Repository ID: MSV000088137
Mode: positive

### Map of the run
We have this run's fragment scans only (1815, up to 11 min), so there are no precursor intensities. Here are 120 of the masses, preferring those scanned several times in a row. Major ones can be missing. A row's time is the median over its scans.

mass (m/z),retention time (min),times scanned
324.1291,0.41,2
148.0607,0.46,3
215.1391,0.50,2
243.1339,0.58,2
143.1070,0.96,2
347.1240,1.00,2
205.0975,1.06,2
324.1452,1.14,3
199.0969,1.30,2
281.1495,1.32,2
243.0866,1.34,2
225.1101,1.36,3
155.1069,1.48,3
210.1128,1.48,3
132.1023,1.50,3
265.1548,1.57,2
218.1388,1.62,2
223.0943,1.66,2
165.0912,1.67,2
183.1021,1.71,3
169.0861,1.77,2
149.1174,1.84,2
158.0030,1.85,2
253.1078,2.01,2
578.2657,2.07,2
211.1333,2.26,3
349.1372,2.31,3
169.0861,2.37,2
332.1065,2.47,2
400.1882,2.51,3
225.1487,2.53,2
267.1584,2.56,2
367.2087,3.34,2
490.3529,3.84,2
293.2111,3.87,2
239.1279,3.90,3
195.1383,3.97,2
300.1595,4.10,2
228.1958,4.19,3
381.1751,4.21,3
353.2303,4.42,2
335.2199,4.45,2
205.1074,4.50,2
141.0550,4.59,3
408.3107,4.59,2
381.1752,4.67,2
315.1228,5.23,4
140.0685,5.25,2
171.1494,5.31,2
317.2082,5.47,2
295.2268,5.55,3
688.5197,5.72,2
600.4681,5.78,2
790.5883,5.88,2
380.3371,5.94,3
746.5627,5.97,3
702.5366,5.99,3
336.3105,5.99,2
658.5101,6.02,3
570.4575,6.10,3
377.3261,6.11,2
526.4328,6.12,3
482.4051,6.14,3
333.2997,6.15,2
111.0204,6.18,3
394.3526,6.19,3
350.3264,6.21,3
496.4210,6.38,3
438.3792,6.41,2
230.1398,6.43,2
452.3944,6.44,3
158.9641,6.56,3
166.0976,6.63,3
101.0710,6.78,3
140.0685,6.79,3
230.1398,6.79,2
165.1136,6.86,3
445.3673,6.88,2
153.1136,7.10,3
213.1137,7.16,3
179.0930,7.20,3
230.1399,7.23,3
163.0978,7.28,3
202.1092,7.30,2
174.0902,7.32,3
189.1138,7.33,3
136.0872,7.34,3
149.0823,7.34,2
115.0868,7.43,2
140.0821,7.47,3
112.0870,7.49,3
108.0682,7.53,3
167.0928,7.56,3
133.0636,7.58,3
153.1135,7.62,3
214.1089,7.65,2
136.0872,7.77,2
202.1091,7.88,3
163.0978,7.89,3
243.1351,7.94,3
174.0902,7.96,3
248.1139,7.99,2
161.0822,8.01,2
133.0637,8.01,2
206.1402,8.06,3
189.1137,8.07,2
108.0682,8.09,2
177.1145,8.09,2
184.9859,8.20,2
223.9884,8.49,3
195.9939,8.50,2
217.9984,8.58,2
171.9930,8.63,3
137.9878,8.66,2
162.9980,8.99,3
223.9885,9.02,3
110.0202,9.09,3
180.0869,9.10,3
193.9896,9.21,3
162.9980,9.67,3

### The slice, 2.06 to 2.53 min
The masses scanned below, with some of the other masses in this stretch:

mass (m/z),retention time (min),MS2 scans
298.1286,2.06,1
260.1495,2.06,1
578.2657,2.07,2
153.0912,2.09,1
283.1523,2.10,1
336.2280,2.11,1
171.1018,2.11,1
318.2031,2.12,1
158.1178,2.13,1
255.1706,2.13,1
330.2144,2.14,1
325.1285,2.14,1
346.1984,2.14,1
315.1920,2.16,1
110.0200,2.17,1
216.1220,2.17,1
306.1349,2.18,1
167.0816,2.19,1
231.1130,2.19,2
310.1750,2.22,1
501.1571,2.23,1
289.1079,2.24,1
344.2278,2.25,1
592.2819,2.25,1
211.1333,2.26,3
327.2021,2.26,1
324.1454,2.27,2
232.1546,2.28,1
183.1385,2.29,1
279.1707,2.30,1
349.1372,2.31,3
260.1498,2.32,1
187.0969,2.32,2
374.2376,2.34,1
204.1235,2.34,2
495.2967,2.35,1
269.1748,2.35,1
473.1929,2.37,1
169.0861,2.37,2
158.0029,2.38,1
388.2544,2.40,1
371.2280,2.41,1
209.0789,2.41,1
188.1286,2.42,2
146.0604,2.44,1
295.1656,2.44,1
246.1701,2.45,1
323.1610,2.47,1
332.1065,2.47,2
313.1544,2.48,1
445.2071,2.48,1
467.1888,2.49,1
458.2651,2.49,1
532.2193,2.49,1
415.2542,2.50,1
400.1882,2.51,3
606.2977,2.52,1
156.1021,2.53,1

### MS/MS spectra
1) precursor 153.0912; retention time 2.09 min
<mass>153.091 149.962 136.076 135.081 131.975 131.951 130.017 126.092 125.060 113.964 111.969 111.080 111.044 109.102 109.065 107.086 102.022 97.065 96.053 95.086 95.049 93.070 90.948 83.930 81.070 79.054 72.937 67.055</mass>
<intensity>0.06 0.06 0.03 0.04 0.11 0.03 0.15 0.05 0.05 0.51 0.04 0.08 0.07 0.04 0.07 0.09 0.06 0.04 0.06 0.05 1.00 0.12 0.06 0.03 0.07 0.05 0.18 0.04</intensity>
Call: Likely formula C9H12O2 ([M+H]+, ion C9H13O2+).
Peak formulas, by exact mass:
- m/z 67.055 C5H7+ (C4H6O2 lost)
- m/z 79.054 C6H7+ (C3H6O2 lost)
- m/z 81.070 C6H9+ (C3H4O2 lost)
- m/z 93.070 C7H9+ (C2H4O2 lost)
- m/z 95.049 C6H7O+ (C3H6O lost)
- m/z 95.086 C7H11+ (C2H2O2 lost)
- m/z 107.086 C8H11+ (CH2O2 lost)
- m/z 109.065 C7H9O+ (C2H4O lost)
- m/z 109.102 C8H13+ (CO2 lost)
- m/z 111.044 C6H7O2+ (C3H6 lost)
- m/z 111.080 C7H11O+ (C2H2O lost)
- m/z 125.060 C7H9O2+ (C2H4 lost)
- m/z 153.091 C9H13O2+ precursor

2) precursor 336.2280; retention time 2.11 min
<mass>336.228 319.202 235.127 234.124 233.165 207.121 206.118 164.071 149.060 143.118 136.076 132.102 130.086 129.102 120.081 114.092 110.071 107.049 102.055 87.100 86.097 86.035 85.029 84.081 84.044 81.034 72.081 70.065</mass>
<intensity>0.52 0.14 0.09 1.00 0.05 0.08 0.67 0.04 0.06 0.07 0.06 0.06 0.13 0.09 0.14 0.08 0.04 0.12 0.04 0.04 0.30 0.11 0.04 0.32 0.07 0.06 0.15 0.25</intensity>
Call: Likely formula C18H29N3O3 ([M+H]+, ion C18H30N3O3+).
Candidates for C18H29N3O3 [M+H]+, with the chance of each:
- CC(=O)NCCCCNCCCNC(=O)CCc1ccc(O)cc1 (in silico), p=0.20
- none of these, p=0.80
Peak formulas, by exact mass:
- m/z 70.065 C4H8N+
- m/z 72.081 C4H10N+
- m/z 81.034 C5H5O+
- m/z 84.044 C4H6NO+
- m/z 84.081 C5H10N+
- m/z 85.029 C4H5O2+
- m/z 86.097 C5H12N+
- m/z 107.049 C7H7O+
- m/z 110.071 C5H8N3+
- m/z 114.092 C6H12NO+
- m/z 120.081 C8H10N+
- m/z 129.102 C6H13N2O+
- m/z 130.086 C6H12NO2+
- m/z 132.102 C6H14NO2+
- m/z 136.076 C8H10NO+
- m/z 143.118 C7H15N2O+ (C11H15NO2 lost)
- m/z 149.060 C9H9O2+ (C9H21N3O lost)
- m/z 164.071 C9H10NO2+ (C9H20N2O lost)
- m/z 206.118 C12H16NO2+ (C6H14N2O lost)
- m/z 233.165 C14H21N2O+ (C4H9NO2 lost)
- m/z 234.124 C12H16N3O2+ (C6H14O lost)
- m/z 319.202 C18H27N2O3+ (NH3 lost)
- m/z 336.228 C18H30N3O3+ precursor

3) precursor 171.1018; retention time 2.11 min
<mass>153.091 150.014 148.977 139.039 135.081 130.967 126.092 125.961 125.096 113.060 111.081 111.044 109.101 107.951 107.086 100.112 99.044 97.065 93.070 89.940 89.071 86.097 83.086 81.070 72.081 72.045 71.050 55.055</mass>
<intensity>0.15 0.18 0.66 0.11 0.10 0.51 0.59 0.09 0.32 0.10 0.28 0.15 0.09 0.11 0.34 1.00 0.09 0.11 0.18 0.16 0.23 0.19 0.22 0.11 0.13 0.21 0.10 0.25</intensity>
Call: Neutral losses: H2O to 153.091, CH2O2 to 125.096, C2H4O2 to 111.081, CH2O2 + H2O to 107.086. Fragments with one fitting formula: 153.091 C9H13O2+, 126.092 C7H12NO+, 125.096 C8H13O+, 113.060 C6H9O2+, 111.081 C7H11O+, 111.044 C6H7O2+, 109.101 C8H13+, 107.086 C8H11+, 99.044 C5H7O2+, 97.065 C6H9O+, 93.070 C7H9+, 83.086 C6H11+, 81.070 C6H9+, 71.050 C4H7O+, 55.055 C4H7+.

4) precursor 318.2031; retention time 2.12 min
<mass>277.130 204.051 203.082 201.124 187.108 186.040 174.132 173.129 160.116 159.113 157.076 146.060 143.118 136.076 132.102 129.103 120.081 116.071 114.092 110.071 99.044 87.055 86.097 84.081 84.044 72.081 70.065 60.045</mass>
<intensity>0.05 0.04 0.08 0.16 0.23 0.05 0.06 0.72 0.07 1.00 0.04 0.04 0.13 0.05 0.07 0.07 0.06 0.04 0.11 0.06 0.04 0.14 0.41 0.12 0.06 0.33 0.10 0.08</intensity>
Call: Likely formula C14H27N3O5 ([M+H]+, ion C14H28N3O5+). Class: Carboxylic acids and derivatives.
Candidates for C14H27N3O5 [M+H]+, with the chance of each:
- Ser-Val-Ile, CCC(C)C(NC(=O)C(NC(=O)C(N)CO)C(C)C)C(=O)O, p=0.20
- Ser-Val-Leu, CC(C)CC(NC(=O)C(NC(=O)C(N)CO)C(C)C)C(=O)O, p=0.15
- Ser-Leu-Val, CC(C)CC(NC(=O)C(N)CO)C(=O)NC(C(=O)O)C(C)C, p=0.07
- none of these, p=0.58
Peak formulas, by exact mass:
- m/z 60.045 C2H6NO+
- m/z 70.065 C4H8N+
- m/z 72.081 C4H10N+
- m/z 84.044 C4H6NO+
- m/z 84.081 C5H10N+
- m/z 86.097 C5H12N+
- m/z 87.055 C3H7N2O+
- m/z 110.071 C5H8N3+
- m/z 114.092 C6H12NO+
- m/z 116.071 C5H10NO2+
- m/z 120.081 C8H10N+
- m/z 129.103 C6H13N2O+ (C8H15NO4 lost)
- m/z 132.102 C6H14NO2+ (C8H14N2O3 lost)
- m/z 136.076 C8H10NO+
- m/z 143.118 C7H15N2O+ (C7H13NO4 lost)
- m/z 146.060 C9H8NO+
- m/z 157.076 C10H9N2+
- m/z 159.113 C7H15N2O2+ (C7H13NO3 lost)
- m/z 173.129 C8H17N2O2+ (C6H11NO3 lost)
- m/z 187.108 C8H15N2O3+ (C6H13NO2 lost)
- m/z 201.124 C9H17N2O3+ (C5H11NO2 lost)

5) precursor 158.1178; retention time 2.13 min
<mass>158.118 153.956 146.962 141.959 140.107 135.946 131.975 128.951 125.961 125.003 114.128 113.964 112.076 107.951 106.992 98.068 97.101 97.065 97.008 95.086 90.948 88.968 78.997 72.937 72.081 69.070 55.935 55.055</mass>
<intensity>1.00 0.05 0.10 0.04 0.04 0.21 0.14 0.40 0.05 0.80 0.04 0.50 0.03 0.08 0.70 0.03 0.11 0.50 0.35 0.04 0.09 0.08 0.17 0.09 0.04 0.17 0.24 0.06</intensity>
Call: The ion is C8H16NO2+. Some main peaks are unassigned, so the spectrum may be mixed.

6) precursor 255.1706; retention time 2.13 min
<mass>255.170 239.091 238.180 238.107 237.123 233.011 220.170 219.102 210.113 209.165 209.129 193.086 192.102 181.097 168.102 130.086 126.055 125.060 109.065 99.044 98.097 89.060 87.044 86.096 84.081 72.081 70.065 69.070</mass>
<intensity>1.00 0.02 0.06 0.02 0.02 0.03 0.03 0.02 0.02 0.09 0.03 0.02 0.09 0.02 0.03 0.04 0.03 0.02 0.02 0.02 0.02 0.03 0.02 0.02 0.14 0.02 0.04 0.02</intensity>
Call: Ion formula probably C13H23N2O3+.
Peak formulas, by exact mass:
- m/z 69.070 C5H9+ (C8H14N2O3 lost)
- m/z 70.065 C4H8N+ (C9H15NO3 lost)
- m/z 72.081 C4H10N+ (C9H13NO3 lost)
- m/z 84.081 C5H10N+ (C8H13NO3 lost)
- m/z 86.096 C5H12N+ (C8H11NO3 lost)
- m/z 87.044 C4H7O2+ (C9H16N2O lost)
- m/z 98.097 C6H12N+ (C7H11NO3 lost)
- m/z 99.044 C5H7O2+ (C8H16N2O lost)
- m/z 109.065 C7H9O+ (C6H14N2O2 lost)
- m/z 125.060 C7H9O2+ (C6H14N2O lost)
- m/z 126.055 C6H8NO2+ (C7H15NO lost)
- m/z 130.086 C6H12NO2+ (C7H11NO lost)
- m/z 168.102 C9H14NO2+ (C4H9NO lost)
- m/z 181.097 C9H13N2O2+ (C4H10O lost)
- m/z 192.102 C11H14NO2+
- m/z 209.129 C11H17N2O2+ (C2H6O lost)
- m/z 209.165 C12H21N2O+ (CH2O2 lost)
- m/z 210.113 C11H16NO3+ (C2H7N lost)
- m/z 255.170 C13H23N2O3+ precursor

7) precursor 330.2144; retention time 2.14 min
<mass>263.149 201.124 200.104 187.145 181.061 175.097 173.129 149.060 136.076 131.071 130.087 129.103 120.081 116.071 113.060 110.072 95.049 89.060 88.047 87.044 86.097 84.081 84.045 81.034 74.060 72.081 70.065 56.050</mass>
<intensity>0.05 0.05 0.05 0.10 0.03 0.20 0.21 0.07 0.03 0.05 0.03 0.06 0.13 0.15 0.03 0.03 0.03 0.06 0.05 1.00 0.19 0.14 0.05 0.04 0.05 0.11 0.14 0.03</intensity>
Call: Fragments with one fitting formula: 173.129 C8H17N2O2+, 129.103 C6H13N2O+, 120.081 C8H10N+, 116.071 C5H10NO2+, 89.060 C4H9O2+, 87.044 C4H7O2+, 86.097 C5H12N+, 84.081 C5H10N+, 72.081 C4H10N+, 70.065 C4H8N+. Often a marker: 86.097 (leucine or isoleucine immonium); isomers are possible.

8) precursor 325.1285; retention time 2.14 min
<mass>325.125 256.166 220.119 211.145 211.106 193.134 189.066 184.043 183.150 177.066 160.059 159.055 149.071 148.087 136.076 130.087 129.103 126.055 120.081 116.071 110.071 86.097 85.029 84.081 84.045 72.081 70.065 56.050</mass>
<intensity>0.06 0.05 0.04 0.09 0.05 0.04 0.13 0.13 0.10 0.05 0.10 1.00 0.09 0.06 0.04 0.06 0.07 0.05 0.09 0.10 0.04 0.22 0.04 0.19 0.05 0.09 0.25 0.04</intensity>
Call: Fragments with one fitting formula: 148.087 C8H10N3+, 130.087 C6H12NO2+, 129.103 C6H13N2O+, 120.081 C8H10N+, 116.071 C5H10NO2+, 86.097 C5H12N+, 84.081 C5H10N+, 72.081 C4H10N+, 70.065 C4H8N+. Often a marker: 86.097 (leucine or isoleucine immonium), 84.081 (lysine or pipecolate immonium), 70.065 (proline immonium); isomers are possible.

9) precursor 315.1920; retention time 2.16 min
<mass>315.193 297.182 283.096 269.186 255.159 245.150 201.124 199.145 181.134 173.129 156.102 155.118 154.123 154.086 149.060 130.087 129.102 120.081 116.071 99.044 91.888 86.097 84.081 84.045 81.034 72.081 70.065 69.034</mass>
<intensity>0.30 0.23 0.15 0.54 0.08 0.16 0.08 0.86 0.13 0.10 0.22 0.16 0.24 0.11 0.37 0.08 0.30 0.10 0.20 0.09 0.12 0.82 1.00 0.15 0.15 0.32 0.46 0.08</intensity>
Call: Ion formula probably C15H27N2O5+.
Peak formulas, by exact mass:
- m/z 69.034 C4H5O+
- m/z 70.065 C4H8N+
- m/z 72.081 C4H10N+
- m/z 81.034 C5H5O+
- m/z 84.045 C4H6NO+
- m/z 84.081 C5H10N+
- m/z 86.097 C5H12N+
- m/z 99.044 C5H7O2+
- m/z 116.071 C5H10NO2+ (C10H17NO3 lost)
- m/z 120.081 C8H10N+ (C7H17NO5 lost)
- m/z 129.102 C6H13N2O+ (C9H14O4 lost)
- m/z 130.087 C6H12NO2+ (C9H15NO3 lost)
- m/z 149.060 C9H9O2+
- m/z 154.086 C8H12NO2+ (C7H15NO3 lost)
- m/z 154.123 C9H16NO+ (C6H11NO4 lost)
- m/z 155.118 C8H15N2O+ (C7H12O4 lost)
- m/z 156.102 C8H14NO2+ (C7H13NO3 lost)
- m/z 173.129 C8H17N2O2+ (C7H10O3 lost)
- m/z 181.134 C10H17N2O+ (C5H10O4 lost)
- m/z 199.145 C10H19N2O2+ (C5H8O3 lost)
- m/z 201.124 C9H17N2O3+ (C6H10O2 lost)
- m/z 245.150 C11H21N2O4+ (C4H6O lost)
- m/z 255.159 C14H23O4+ (CH4N2O lost)
- m/z 269.186 C14H25N2O3+ (CH2O2 lost)
- m/z 297.182 C15H25N2O4+ (H2O lost)
- m/z 315.193 C15H27N2O5+ precursor

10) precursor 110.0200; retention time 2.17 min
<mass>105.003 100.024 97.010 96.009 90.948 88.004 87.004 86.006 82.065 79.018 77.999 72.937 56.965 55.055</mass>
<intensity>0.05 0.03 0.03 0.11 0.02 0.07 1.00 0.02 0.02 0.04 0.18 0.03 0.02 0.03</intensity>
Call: Reads as inorganic or metal-containing ion. A better scan would help confirm this.

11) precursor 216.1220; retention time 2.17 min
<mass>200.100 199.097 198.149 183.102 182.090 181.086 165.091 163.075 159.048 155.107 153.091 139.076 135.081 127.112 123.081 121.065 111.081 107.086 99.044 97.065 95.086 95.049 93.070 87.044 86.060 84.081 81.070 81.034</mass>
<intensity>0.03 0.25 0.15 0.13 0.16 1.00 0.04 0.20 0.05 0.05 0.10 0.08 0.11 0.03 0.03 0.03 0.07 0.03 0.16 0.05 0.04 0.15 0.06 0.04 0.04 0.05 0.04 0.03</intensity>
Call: Neutral losses: H2O + NH3 to 181.086. Fragments with one fitting formula: 153.091 C9H13O2+, 139.076 C8H11O2+, 111.081 C7H11O+, 99.044 C5H7O2+, 95.049 C6H7O+, 93.070 C7H9+.

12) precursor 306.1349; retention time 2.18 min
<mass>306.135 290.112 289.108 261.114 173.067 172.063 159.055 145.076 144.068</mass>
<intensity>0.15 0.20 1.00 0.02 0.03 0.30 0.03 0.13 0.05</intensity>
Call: The ion is C17H16N5O+.
Peak formulas, by exact mass:
- m/z 145.076 C9H9N2+ (C8H7N3O lost)
- m/z 172.063 C10H8N2O+•
- m/z 289.108 C17H13N4O+ (NH3 lost)
- m/z 306.135 C17H16N5O+ precursor

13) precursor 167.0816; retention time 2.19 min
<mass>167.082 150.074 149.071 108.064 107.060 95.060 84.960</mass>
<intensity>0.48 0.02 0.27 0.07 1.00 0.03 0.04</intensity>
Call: The ion is C8H11N2O2+.
Peak formulas, by exact mass:
- m/z 107.060 C6H7N2+ (C2H4O2 lost)
- m/z 149.071 C8H9N2O+ (H2O lost)
- m/z 167.082 C8H11N2O2+ precursor

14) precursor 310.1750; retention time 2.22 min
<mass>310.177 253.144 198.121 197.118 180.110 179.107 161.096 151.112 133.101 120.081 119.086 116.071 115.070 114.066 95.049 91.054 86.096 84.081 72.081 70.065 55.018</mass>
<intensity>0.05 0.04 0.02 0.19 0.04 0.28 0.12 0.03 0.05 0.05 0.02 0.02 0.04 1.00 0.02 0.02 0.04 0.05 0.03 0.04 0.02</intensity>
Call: Ion formula probably C13H25N3NaO4+. A better scan would help confirm this.
Peak formulas, by exact mass:
- m/z 84.081 C5H10N+
- m/z 86.096 C5H12N+
- m/z 114.066 C4H8N3O+ (C9H17NaO3 lost)
- m/z 120.081 C8H10N+
- m/z 133.101 C10H13+
- m/z 161.096 C11H13O+
- m/z 179.107 C11H15O2+
- m/z 197.118 C11H17O3+ (C2H8N3NaO lost)
- m/z 310.177 C13H25N3NaO4+ precursor

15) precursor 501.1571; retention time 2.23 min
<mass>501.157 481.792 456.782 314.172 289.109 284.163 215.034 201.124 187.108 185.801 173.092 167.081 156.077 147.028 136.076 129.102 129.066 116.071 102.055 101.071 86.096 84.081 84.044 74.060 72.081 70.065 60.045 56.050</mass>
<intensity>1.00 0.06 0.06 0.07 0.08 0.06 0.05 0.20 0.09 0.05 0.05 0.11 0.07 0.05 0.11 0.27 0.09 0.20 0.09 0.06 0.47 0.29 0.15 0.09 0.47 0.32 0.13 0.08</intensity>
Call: Fragments with one fitting formula: 173.092 C7H13N2O3+, 167.081 C8H11N2O2+, 156.077 C6H10N3O2+, 136.076 C8H10NO+, 129.102 C6H13N2O+, 129.066 C5H9N2O2+, 116.071 C5H10NO2+, 102.055 C4H8NO2+, 101.071 C4H9N2O+, 86.096 C5H12N+, 84.081 C5H10N+, 84.044 C4H6NO+, 74.060 C3H8NO+, 72.081 C4H10N+, 70.065 C4H8N+, 60.045 C2H6NO+, 56.050 C3H6N+. Often a marker: 136.076 (tyrosine immonium), 86.096 (leucine or isoleucine immonium), 84.081 (lysine or pipecolate immonium); isomers are possible.

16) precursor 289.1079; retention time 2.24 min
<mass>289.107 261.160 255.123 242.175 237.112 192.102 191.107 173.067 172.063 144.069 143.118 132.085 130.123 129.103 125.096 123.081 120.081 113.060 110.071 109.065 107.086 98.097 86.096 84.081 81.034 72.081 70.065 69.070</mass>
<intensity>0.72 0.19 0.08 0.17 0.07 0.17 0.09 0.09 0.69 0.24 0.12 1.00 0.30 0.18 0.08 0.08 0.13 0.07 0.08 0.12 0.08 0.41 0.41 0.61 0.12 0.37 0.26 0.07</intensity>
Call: Fragments with one fitting formula: 143.118 C7H15N2O+, 130.123 C7H16NO+, 129.103 C6H13N2O+, 125.096 C8H13O+, 123.081 C8H11O+, 120.081 C8H10N+, 113.060 C6H9O2+, 110.071 C5H8N3+, 109.065 C7H9O+, 107.086 C8H11+, 98.097 C6H12N+, 86.096 C5H12N+, 84.081 C5H10N+, 81.034 C5H5O+, 72.081 C4H10N+, 70.065 C4H8N+, 69.070 C5H9+. Often a marker: 86.096 (leucine or isoleucine immonium), 84.081 (lysine or pipecolate immonium), 70.065 (proline immonium); isomers are possible.

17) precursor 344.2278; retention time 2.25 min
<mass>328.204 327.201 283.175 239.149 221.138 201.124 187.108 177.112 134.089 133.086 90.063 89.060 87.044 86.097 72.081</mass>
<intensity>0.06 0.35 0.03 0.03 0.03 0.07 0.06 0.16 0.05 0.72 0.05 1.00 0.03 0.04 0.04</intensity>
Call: C14H30O8, seen as [M+NH4]+; assigned to heptaethylene glycol, OCCOCCOCCOCCOCCOCCOCCO. Class: Organooxygen compounds.
Candidates for C14H30O8 [M+NH4]+, with the chance of each:
- heptaethylene glycol, OCCOCCOCCOCCOCCOCCOCCO, p=0.95
- none of these, p=0.05
Peak formulas, by exact mass:
- m/z 89.060 C4H9O2+ (piece *CCOCCO)
- m/z 133.086 C6H13O3+ (piece *CCOCCOCCO)
- m/z 177.112 C8H17O4+ (piece *CCOCCOCCOCCO)
- m/z 327.201 C14H31O8+ (NH3 lost)

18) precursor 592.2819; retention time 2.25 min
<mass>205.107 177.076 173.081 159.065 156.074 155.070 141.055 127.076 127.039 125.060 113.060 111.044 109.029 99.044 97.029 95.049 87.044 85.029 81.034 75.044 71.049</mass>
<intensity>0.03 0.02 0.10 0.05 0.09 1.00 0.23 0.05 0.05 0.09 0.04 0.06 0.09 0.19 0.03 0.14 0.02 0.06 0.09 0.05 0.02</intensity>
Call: Likely formula C23H42O16 ([M+NH4]+, ion C23H46NO16+). Class: Organooxygen compounds.
Peak formulas, by exact mass:
- m/z 75.044 C3H7O2+
- m/z 81.034 C5H5O+
- m/z 85.029 C4H5O2+
- m/z 95.049 C6H7O+
- m/z 99.044 C5H7O2+
- m/z 109.029 C6H5O2+
- m/z 111.044 C6H7O2+
- m/z 113.060 C6H9O2+
- m/z 125.060 C7H9O2+
- m/z 127.039 C6H7O3+
- m/z 127.076 C7H11O2+
- m/z 141.055 C7H9O3+
- m/z 155.070 C8H11O3+
- m/z 159.065 C7H11O4+
- m/z 173.081 C8H13O4+

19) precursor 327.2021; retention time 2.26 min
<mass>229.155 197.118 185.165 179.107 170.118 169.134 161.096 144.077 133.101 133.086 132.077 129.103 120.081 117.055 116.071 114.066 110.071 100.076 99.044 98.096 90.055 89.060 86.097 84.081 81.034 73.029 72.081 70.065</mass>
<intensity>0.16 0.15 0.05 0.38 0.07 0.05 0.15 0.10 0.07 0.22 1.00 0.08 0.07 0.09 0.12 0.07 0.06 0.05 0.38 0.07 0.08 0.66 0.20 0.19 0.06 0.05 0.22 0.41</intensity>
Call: Elutes with scan 17, and the two masses fit one molecule, C14H30O8, as [M+NH4]+ there and [M+H]+ here. Without that clue: Fragments with one fitting formula: 170.118 C9H16NO2+, 169.134 C9H17N2O+, 144.077 C5H10N3O2+, 133.086 C6H13O3+, 129.103 C6H13N2O+, 120.081 C8H10N+, 117.055 C5H9O3+, 116.071 C5H10NO2+, 114.066 C4H8N3O+, 110.071 C5H8N3+, 99.044 C5H7O2+, 98.096 C6H12N+, 90.055 C3H8NO2+, 89.060 C4H9O2+, 86.097 C5H12N+, 84.081 C5H10N+, 81.034 C5H5O+, 73.029 C3H5O2+, 72.081 C4H10N+, 70.065 C4H8N+. Often a marker: 133.086 (polyethylene glycol unit), 89.060 (polyethylene glycol unit), 86.097 (leucine or isoleucine immonium); isomers are possible.

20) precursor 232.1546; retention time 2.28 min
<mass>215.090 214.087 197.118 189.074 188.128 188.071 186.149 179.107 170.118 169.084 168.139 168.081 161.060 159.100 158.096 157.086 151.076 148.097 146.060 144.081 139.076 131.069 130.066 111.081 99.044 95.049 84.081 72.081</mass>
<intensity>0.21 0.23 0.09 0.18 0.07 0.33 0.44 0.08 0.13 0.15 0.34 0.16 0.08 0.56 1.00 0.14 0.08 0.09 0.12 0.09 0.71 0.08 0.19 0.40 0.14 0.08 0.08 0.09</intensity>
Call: The ion is C11H22NO4+. A better scan would help confirm this.

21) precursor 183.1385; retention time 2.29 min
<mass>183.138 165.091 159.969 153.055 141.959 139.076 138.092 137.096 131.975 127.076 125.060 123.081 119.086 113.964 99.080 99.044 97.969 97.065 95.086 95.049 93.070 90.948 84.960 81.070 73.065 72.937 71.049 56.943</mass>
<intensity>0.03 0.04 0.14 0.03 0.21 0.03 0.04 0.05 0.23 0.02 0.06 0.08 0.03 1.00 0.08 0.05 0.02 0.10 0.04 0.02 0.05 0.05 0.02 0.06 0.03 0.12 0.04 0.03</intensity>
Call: The ion is C11H19O2+. A better scan would help confirm this. Some main peaks are unassigned, so the spectrum may be mixed.

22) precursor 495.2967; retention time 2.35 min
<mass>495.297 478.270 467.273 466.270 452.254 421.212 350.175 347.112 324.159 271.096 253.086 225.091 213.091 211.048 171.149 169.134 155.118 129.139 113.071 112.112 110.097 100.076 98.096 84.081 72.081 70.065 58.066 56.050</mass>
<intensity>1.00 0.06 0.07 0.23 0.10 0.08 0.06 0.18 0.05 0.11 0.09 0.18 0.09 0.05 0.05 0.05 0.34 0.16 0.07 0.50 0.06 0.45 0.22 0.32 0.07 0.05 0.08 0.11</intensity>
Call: Likely formula C28H38N4O4 ([M+H]+, ion C28H39N4O4+). Class: Macrolactams.
Candidates for C28H38N4O4 [M+H]+, with the chance of each:
- O=C1CC2NCCCNCCCCN(CCCN1)C(=O)CCc1ccc(O)c(c1)Oc1ccc2cc1 (in silico), p=0.17
- O=C1CC2NCCCNCCCCN(CCCN1)C(=O)C(Cc1ccc(O)cc1)c1cc2ccc1O (in silico), p=0.03
- none of these, p=0.80
Peak formulas, by exact mass:
- m/z 56.050 C3H6N+
- m/z 58.066 C3H8N+
- m/z 70.065 C4H8N+
- m/z 72.081 C4H10N+
- m/z 84.081 C5H10N+
- m/z 98.096 C6H12N+
- m/z 100.076 C5H10NO+
- m/z 110.097 C7H12N+
- m/z 112.112 C7H14N+
- m/z 113.071 C5H9N2O+
- m/z 129.139 C7H17N2+
- m/z 155.118 C8H15N2O+
- m/z 169.134 C9H17N2O+
- m/z 171.149 C9H19N2O+
- m/z 213.091 C14H13O2+
- m/z 225.091 C15H13O2+
- m/z 253.086 C16H13O3+
- m/z 271.096 C16H15O4+
- m/z 324.159 C20H22NO3+ (C8H17N3O lost)
- m/z 350.175 C22H24NO3+ (C6H15N3O lost)
- m/z 421.212 C25H29N2O4+ (C3H10N2 lost)
- m/z 452.254 C26H34N3O4+ (C2H5N lost)
- m/z 466.270 C27H36N3O4+ (CH3N lost)
- m/z 478.270 C28H36N3O4+ (NH3 lost)
- m/z 495.297 C28H39N4O4+ precursor

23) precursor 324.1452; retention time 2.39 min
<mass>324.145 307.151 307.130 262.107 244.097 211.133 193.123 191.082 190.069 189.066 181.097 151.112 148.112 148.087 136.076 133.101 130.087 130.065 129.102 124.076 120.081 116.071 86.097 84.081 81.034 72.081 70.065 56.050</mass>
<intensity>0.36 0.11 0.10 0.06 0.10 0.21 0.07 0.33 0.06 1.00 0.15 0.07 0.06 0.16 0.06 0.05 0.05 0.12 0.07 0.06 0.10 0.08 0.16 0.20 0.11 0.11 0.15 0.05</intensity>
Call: Ion formula probably C16H22NO6+. A better scan would help confirm this. Some main peaks are unassigned, so the spectrum may be mixed.

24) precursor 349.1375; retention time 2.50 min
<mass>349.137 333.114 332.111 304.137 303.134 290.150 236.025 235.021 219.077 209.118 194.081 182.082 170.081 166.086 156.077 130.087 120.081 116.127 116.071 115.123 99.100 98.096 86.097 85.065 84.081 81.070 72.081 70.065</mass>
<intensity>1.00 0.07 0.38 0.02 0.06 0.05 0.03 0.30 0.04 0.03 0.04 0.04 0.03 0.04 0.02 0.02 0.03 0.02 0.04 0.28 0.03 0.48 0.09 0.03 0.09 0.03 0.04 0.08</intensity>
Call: Ion formula probably C15H20F3N2O4+.
Peak formulas, by exact mass:
- m/z 70.065 C4H8N+
- m/z 72.081 C4H10N+
- m/z 81.070 C6H9+
- m/z 84.081 C5H10N+
- m/z 85.065 C5H9O+
- m/z 86.097 C5H12N+
- m/z 98.096 C6H12N+
- m/z 115.123 C6H15N2+
- m/z 116.071 C5H10NO2+
- m/z 120.081 C8H10N+
- m/z 130.087 C6H12NO2+
- m/z 166.086 C9H12NO2+ (C6H8F3NO2 lost)
- m/z 170.081 C8H12NO3+ (C7H8F3NO lost)
- m/z 194.081 C10H12NO3+ (C5H8F3NO lost)
- m/z 235.021 C9H6F3O4+ (C6H14N2 lost)
- m/z 332.111 C15H17F3NO4+ (NH3 lost)
- m/z 349.137 C15H20F3N2O4+ precursor

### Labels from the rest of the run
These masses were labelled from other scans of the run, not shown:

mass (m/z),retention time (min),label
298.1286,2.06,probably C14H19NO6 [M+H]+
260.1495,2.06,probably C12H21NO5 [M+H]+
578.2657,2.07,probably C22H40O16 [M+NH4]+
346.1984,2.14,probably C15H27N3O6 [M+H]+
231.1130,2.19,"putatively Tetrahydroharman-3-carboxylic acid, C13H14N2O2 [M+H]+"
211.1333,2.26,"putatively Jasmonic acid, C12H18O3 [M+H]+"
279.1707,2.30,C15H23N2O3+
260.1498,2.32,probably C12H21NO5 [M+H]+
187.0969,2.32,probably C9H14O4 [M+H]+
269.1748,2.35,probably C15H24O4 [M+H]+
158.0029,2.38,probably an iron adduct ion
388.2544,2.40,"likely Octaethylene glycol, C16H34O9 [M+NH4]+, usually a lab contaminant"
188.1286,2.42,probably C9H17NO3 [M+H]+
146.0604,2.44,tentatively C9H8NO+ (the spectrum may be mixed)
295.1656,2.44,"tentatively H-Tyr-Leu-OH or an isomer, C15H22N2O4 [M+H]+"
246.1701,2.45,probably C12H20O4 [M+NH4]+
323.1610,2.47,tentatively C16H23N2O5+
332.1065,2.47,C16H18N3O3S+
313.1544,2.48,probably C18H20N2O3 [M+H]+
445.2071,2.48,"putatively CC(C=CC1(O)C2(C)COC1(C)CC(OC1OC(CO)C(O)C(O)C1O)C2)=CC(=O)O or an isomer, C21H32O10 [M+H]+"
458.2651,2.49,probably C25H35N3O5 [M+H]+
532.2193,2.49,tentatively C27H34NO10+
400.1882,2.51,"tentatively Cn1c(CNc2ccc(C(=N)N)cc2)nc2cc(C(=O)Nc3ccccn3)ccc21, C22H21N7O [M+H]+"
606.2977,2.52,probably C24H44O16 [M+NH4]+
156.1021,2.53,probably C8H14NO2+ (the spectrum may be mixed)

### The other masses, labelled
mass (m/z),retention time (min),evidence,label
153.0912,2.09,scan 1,probably C9H12O2 [M+H]+
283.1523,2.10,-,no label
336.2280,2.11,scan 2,probably C18H29N3O3 [M+H]+
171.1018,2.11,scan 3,no label
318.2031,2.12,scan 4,probably C14H27N3O5 [M+H]+
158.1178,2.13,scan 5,probably C8H16NO2+ (the spectrum may be mixed)
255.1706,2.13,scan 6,tentatively C13H23N2O3+
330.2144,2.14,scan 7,no label
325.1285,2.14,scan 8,no label
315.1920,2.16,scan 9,tentatively C15H27N2O5+
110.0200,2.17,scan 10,probably an inorganic or metal-containing ion
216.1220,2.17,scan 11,no label
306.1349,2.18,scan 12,C17H16N5O+
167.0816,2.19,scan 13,C8H11N2O2+
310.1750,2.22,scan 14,tentatively C13H25N3NaO4+
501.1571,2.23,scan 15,no label
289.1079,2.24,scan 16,no label
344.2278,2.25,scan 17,"heptaethylene glycol, C14H30O8 [M+NH4]+, usually a lab contaminant"
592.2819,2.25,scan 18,probably C23H42O16 [M+NH4]+
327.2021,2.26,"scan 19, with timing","probably [M+H]+ of the molecule that gives 344.2278 (heptaethylene glycol), usually a lab contaminant"
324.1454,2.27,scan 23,tentatively C16H22NO6+ (the spectrum may be mixed)
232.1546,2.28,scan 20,probably C11H22NO4+
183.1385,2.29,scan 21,probably C11H19O2+ (the spectrum may be mixed)
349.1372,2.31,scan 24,tentatively C15H20F3N2O4+
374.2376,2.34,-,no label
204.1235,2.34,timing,probably [M+NH4]+ of the molecule that gives 187.0969 (C9H14O4)
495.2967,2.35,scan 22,probably C28H38N4O4 [M+H]+
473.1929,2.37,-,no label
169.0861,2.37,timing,probably [M+H-H2O]+ of the molecule that gives 187.0969 (C9H14O4)
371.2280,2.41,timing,"probably [M+H]+ of the molecule that gives 388.2544 (likely Octaethylene glycol), usually a lab contaminant"
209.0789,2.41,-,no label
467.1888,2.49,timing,probably [M+Na]+ of the molecule that gives 445.2071 (C21H32O10)
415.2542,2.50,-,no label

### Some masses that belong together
- At 2.25 min, 2 masses probably come from one molecule, heptaethylene glycol (C14H30O8), usually a lab contaminant: 344.2278 [M+NH4]+ and 327.2021 [M+H]+.
- At 2.32 min, 3 masses probably come from one molecule, C9H14O4: 187.0969 [M+H]+, 204.1235 [M+NH4]+ and 169.0861 [M+H-H2O]+.
- At 2.40 min, 2 masses probably come from one molecule, likely Octaethylene glycol (C16H34O9), usually a lab contaminant: 388.2544 [M+NH4]+ and 371.2280 [M+H]+.
- At 2.48 min, 2 masses probably come from one molecule, putatively CC(C=CC1(O)C2(C)COC1(C)CC(OC1OC(CO)C(O)C(O)C1O)C2)=CC(=O)O or an isomer (C21H32O10): 445.2071 [M+H]+ and 467.1888 [M+Na]+.